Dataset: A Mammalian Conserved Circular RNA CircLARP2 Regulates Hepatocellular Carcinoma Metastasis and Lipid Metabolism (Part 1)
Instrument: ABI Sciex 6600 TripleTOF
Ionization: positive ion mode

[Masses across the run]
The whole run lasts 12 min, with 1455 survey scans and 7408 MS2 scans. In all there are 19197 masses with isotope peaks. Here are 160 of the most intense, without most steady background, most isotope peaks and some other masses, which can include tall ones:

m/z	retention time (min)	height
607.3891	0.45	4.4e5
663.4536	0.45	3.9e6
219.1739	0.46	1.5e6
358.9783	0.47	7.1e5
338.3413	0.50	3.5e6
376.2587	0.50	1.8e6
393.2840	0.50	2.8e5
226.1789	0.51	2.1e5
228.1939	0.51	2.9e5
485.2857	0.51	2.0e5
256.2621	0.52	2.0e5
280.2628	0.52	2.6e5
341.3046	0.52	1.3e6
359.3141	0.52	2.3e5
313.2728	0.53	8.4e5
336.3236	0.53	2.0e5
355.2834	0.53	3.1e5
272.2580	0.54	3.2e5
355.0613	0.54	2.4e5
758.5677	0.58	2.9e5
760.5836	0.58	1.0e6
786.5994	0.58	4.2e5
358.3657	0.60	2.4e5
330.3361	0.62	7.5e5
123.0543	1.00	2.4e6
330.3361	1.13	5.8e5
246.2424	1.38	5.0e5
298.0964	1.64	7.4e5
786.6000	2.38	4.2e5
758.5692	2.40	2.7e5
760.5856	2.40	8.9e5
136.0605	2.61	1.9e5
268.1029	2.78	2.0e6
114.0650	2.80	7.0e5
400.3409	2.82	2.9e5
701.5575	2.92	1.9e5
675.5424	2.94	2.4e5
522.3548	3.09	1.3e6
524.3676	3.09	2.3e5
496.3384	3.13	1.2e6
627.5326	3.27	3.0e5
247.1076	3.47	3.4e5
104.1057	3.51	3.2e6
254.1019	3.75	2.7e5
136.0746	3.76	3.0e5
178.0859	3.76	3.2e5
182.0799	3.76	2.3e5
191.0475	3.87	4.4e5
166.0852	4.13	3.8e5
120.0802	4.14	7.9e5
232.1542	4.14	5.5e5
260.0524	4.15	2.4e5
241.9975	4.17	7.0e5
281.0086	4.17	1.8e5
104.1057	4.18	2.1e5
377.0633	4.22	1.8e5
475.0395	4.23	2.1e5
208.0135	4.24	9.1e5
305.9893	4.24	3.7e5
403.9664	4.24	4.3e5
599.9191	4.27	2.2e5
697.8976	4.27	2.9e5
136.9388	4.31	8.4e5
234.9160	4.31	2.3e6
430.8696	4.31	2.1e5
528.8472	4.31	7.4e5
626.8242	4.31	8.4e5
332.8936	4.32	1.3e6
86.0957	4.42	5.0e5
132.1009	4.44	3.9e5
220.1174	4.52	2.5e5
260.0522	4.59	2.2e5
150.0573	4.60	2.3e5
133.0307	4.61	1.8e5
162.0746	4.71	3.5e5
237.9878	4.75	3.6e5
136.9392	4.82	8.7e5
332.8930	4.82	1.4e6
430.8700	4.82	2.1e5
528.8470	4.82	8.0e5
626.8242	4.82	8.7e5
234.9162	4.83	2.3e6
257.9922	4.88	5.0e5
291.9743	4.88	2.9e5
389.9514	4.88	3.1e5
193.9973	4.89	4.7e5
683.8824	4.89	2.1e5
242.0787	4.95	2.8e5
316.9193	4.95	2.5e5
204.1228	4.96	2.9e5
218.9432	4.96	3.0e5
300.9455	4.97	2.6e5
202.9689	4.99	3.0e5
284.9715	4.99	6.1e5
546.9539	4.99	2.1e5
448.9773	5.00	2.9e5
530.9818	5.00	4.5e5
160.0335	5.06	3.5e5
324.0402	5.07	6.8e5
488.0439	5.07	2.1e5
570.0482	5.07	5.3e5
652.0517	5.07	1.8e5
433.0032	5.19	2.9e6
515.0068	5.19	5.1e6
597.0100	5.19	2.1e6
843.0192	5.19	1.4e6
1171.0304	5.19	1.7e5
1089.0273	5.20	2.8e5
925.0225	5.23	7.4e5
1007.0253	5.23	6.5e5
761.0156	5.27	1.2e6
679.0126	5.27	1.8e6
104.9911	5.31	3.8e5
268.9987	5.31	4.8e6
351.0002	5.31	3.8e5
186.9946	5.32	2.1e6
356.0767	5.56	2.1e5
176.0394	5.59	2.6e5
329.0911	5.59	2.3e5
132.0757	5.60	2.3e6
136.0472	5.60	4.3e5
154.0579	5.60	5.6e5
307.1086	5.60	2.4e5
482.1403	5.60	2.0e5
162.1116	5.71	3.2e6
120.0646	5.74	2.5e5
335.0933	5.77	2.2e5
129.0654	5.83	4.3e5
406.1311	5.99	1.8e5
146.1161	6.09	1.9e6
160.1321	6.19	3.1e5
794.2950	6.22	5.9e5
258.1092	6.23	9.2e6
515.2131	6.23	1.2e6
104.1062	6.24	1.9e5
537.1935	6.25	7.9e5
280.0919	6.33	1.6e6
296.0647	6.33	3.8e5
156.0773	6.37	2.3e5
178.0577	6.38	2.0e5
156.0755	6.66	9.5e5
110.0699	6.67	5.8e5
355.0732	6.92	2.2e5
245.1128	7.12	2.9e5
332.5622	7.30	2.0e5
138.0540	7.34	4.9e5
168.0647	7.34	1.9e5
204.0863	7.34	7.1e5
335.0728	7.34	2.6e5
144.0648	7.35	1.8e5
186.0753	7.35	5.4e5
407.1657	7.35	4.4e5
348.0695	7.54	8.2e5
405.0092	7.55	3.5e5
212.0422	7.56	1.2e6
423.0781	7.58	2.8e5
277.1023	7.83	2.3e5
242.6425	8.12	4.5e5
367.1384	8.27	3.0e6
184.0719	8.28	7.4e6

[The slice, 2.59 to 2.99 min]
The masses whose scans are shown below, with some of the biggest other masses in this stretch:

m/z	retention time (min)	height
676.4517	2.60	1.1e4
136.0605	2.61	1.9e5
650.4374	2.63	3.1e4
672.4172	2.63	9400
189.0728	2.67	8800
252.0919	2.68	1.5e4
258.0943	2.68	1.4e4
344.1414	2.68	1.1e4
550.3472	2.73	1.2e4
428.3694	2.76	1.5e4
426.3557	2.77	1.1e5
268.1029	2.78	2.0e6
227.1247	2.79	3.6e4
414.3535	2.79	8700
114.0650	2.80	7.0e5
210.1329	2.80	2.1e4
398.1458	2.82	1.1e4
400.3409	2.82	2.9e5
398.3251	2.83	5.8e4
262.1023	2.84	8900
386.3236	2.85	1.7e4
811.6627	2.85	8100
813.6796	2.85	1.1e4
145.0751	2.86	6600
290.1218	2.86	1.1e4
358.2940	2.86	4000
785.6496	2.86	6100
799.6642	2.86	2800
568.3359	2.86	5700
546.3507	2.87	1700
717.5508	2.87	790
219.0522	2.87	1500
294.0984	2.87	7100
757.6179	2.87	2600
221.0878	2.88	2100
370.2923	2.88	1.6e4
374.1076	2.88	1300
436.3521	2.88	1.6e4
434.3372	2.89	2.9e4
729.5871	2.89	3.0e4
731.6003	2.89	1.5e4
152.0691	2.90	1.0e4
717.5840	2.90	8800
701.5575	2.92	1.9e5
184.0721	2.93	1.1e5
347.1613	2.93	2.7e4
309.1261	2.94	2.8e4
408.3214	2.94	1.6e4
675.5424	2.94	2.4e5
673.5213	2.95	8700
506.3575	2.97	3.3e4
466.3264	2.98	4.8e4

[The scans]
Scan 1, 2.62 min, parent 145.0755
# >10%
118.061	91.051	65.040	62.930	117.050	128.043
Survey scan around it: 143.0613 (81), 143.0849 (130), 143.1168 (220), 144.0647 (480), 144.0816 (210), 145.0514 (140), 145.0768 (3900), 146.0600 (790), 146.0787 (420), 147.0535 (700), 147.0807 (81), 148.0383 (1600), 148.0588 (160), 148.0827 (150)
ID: The ion is C9H9N2+. A better scan would help confirm this. Much of the strong signal is not assigned to this ion.

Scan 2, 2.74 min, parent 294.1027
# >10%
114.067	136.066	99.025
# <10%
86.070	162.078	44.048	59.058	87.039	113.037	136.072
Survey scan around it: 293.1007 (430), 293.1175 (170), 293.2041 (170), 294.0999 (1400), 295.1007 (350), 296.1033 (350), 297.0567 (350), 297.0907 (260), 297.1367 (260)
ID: Small ions: 86.070 C3H8N3+. Tentative formulas, best first: C10H21N3O3PS+, score 0.08.

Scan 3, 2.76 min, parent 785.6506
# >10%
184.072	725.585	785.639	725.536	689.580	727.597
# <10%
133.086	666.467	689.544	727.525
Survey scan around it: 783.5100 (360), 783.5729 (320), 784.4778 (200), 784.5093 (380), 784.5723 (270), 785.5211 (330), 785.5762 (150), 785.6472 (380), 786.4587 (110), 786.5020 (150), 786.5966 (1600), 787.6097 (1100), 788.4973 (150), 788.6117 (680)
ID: Ion C45H90N2O6P+, likely [M+H]+ of C45H89N2O6P; structure open. Estimated probability 0.80. Class: Sphingolipids. The spectrum may be mixed.
Peak formulas, by exact mass: 184.072 C5H15NO4P+ | 725.585 C43H82O6P+ (loss of C2H8N2) | 727.597 C43H84O6P+ (loss of C2H6N2)

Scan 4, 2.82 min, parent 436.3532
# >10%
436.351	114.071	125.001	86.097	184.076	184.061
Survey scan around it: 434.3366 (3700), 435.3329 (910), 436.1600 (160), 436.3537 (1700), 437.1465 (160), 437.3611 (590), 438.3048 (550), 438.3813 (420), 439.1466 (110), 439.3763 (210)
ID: Best ion formula, uncertain: C23H51NO4P+. A better scan would help confirm this.

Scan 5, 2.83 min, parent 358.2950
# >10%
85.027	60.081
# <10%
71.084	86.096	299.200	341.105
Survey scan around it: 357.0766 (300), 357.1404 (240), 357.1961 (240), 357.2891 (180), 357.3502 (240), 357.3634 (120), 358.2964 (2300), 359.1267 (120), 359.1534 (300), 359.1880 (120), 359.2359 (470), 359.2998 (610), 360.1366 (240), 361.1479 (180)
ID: The ion is C20H40NO4+. Estimated probability 1.00. Class: Fatty Acyls.
Peak formulas, by exact mass: 60.081 C3H10N+ | 71.084 C5H11+ | 85.027 C4H5O2+ | 86.096 C5H12N+

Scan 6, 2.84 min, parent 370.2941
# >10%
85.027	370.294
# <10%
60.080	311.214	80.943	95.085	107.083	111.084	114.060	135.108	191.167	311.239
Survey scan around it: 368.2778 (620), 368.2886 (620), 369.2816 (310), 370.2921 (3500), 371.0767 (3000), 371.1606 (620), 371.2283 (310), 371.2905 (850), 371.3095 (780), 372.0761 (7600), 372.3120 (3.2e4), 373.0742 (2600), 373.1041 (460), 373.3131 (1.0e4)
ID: Ion C21H40NO4+, likely [M]+ of C21H40NO4; structure open. Estimated probability 0.85. Class: Fatty Acyls.
Peak formulas, by exact mass: 60.080 C3H10N+ | 85.027 C4H5O2+ | 95.085 C7H11+ | 370.294 C21H40NO4+ (precursor)

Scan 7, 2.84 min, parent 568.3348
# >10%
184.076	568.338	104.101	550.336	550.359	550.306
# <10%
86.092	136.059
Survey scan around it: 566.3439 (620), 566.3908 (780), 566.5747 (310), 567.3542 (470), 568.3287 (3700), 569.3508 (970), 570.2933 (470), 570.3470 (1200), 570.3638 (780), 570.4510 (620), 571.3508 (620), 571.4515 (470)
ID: Tentatively the lipid LPC 22:6 (C30H50NO7P, [M+H]+). A better scan would help confirm this. Estimated probability 0.67.
Peak formulas, by exact mass: 136.059 C4H10NO4+ | 184.076 C12H10NO+ | 568.338 C30H51NO7P+ (precursor)

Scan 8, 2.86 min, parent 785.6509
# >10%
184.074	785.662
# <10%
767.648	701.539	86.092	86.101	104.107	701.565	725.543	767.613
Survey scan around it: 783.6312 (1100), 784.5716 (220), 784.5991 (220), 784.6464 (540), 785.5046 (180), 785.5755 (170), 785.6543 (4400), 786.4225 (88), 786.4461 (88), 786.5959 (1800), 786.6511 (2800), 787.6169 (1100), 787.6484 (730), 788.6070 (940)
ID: sphingomyelin; SM 40:2;O2; C45H89N2O6P; [M+H]+.
Peak formulas, by exact mass: 767.648 C45H88N2O5P+ (loss of H2O)

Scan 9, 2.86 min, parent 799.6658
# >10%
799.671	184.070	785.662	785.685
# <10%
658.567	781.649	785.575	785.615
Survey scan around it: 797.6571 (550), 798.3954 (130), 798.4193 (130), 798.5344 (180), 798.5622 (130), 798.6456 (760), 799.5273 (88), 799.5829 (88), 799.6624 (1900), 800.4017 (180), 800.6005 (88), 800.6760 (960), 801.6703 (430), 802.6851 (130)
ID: Best ion formula, uncertain: C46H92N2O6P+.

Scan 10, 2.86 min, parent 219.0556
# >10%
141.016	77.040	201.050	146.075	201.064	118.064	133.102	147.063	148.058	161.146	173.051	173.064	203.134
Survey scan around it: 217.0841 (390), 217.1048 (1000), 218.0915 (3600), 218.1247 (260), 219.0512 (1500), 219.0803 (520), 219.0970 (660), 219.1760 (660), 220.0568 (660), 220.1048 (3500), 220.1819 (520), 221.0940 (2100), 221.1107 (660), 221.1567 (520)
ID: Mass differences fit CH2O2 to 173.051.

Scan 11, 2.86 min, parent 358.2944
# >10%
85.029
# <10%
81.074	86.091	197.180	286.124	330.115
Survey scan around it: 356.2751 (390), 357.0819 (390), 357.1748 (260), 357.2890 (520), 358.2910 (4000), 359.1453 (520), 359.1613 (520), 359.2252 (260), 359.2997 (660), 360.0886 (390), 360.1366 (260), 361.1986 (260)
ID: The ion is C20H40NO4+. Estimated probability 0.98. Class: Fatty Acyls. A better scan would help confirm this.
Peak formulas, by exact mass: 85.029 C4H5O2+

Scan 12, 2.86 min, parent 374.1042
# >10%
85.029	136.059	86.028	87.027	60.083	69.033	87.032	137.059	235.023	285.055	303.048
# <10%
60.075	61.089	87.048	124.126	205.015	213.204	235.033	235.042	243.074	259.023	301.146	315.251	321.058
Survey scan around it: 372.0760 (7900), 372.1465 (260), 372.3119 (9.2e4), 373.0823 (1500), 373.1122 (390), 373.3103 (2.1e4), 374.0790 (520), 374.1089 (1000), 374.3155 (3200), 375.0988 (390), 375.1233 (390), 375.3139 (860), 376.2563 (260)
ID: Small ions: 85.029 C4H5O2+. Tentative formulas, best first: C13H21NNaO10+, score 0.11.

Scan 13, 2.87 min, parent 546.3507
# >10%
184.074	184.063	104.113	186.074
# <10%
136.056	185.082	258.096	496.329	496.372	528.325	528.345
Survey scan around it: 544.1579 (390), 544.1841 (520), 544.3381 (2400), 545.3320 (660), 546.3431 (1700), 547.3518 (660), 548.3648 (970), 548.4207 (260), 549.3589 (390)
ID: Tentatively the lipid LPC 20:3 (C28H52NO7P, [M+H]+). A better scan would help confirm this. Estimated probability 0.66.
Peak formulas, by exact mass: 185.082 C9H13O4+ | 528.345 C28H51NO6P+ (loss of H2O)

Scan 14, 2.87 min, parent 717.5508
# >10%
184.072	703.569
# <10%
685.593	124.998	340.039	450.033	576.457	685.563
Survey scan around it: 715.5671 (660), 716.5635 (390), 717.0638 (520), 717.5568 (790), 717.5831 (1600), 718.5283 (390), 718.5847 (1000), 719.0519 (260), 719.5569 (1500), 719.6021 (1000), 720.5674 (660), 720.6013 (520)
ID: Probably SM 34:2;O3, C39H77N2O7P, as [M+H]+. Estimated probability 0.72. The spectrum may be mixed.
Peak formulas, by exact mass: 184.072 C5H15NO4P+

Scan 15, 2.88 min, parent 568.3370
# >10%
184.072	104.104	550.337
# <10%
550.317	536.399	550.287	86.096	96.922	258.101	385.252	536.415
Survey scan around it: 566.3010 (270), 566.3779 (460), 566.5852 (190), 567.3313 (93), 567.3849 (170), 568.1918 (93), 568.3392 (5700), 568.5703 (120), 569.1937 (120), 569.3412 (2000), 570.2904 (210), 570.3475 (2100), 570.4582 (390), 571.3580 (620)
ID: Tentatively the lipid LPC 22:6 (C30H50NO7P, [M+H]+). A better scan would help confirm this. Estimated probability 0.67.
Peak formulas, by exact mass: 184.072 C5H15NO4P+

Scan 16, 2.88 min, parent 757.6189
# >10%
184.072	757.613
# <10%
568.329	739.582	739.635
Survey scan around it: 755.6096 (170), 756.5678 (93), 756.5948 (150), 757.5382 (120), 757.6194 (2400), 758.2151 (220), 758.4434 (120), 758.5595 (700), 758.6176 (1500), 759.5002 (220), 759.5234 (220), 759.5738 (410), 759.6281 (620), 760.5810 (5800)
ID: Ion C43H86N2O6P+, likely [M+H]+ of C43H85N2O6P; structure open. Estimated probability 0.84. Class: Sphingolipids.
Peak formulas, by exact mass: 184.072 C5H15NO4P+ | 757.613 C43H86N2O6P+ (precursor)

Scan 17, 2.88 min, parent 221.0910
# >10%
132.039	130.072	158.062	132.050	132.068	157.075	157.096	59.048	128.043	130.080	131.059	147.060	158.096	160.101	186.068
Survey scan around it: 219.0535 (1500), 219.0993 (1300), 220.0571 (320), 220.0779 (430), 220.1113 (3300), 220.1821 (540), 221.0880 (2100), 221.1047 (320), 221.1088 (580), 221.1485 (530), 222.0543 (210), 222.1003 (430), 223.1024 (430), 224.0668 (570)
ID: Best ion formula, uncertain: C11H13N2O3+. The call may need more than this one scan. Much of the strong signal is not assigned to this ion.

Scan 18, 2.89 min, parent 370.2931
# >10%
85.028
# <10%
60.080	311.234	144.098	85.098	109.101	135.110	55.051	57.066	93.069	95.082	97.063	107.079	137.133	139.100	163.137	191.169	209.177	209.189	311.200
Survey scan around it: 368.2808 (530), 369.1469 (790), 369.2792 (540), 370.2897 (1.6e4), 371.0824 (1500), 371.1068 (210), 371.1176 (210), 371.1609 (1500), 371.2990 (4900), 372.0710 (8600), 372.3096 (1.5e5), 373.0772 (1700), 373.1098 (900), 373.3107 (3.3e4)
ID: Ion C21H40NO4+, likely [M]+ of C21H40NO4; structure open. Estimated probability 0.86. Class: Fatty Acyls.
Peak formulas, by exact mass: 60.080 C3H10N+ | 85.028 C4H5O2+

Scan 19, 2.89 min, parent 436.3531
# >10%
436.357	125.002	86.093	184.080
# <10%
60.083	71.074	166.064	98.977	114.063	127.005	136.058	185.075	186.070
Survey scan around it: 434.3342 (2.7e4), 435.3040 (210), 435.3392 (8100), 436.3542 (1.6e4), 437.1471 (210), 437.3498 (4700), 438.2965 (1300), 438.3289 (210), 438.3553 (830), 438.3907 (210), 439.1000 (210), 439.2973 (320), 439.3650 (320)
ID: Best ion formula, uncertain: C23H51NO4P+.

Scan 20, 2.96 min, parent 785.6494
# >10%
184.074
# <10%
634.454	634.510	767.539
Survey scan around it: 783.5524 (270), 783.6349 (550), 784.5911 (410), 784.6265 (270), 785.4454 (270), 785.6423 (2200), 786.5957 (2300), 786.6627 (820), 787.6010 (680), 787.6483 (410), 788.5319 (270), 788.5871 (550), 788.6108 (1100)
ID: Ion C45H90N2O6P+, likely [M+H]+ of C45H89N2O6P; structure open. Estimated probability 0.84. Class: Sphingolipids.
Peak formulas, by exact mass: 634.510 C35H73NO6P+ (loss of C10H17N)

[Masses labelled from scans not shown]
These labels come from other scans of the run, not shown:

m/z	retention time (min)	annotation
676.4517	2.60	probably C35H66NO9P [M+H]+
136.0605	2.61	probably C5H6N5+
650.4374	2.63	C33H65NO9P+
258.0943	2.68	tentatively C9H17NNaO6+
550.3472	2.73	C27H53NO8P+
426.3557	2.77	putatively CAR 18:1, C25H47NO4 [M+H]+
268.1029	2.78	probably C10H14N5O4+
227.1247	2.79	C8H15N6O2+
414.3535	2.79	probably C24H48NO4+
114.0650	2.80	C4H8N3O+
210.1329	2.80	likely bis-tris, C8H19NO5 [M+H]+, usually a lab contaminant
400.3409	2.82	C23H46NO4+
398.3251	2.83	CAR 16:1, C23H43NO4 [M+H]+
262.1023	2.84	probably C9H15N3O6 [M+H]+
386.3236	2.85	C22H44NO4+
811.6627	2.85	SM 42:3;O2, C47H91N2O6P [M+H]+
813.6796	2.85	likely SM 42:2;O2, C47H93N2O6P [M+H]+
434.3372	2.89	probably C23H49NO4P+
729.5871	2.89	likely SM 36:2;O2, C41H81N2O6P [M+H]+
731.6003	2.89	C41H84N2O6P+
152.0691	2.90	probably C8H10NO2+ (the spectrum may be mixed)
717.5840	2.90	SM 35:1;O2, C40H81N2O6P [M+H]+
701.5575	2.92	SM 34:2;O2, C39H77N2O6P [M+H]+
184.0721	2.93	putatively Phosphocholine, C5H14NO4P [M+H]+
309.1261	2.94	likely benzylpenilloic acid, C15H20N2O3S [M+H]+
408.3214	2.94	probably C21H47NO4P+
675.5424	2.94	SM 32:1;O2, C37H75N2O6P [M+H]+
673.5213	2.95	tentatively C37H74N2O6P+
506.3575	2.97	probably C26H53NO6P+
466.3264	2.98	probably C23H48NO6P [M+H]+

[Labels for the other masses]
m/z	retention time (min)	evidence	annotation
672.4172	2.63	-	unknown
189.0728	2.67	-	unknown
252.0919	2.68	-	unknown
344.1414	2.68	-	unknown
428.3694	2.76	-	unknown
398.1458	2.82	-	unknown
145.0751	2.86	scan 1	probably C9H9N2+ (the spectrum may be mixed)
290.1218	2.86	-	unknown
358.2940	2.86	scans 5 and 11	C20H40NO4+
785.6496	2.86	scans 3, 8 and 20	SM 40:2;O2, C45H89N2O6P [M+H]+
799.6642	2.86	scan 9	tentatively C46H92N2O6P+
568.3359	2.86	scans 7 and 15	tentatively LPC 22:6, C30H50NO7P [M+H]+
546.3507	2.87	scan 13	tentatively LPC 20:3, C28H52NO7P [M+H]+
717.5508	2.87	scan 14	likely SM 34:2;O3, C39H77N2O7P [M+H]+ (the spectrum may be mixed)
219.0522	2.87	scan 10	unknown
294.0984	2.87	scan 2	unknown
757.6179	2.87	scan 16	probably C43H85N2O6P [M+H]+
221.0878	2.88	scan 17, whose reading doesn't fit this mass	unknown
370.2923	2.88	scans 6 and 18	probably C21H40NO4 [M]+
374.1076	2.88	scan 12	unknown
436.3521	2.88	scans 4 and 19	tentatively C23H51NO4P+
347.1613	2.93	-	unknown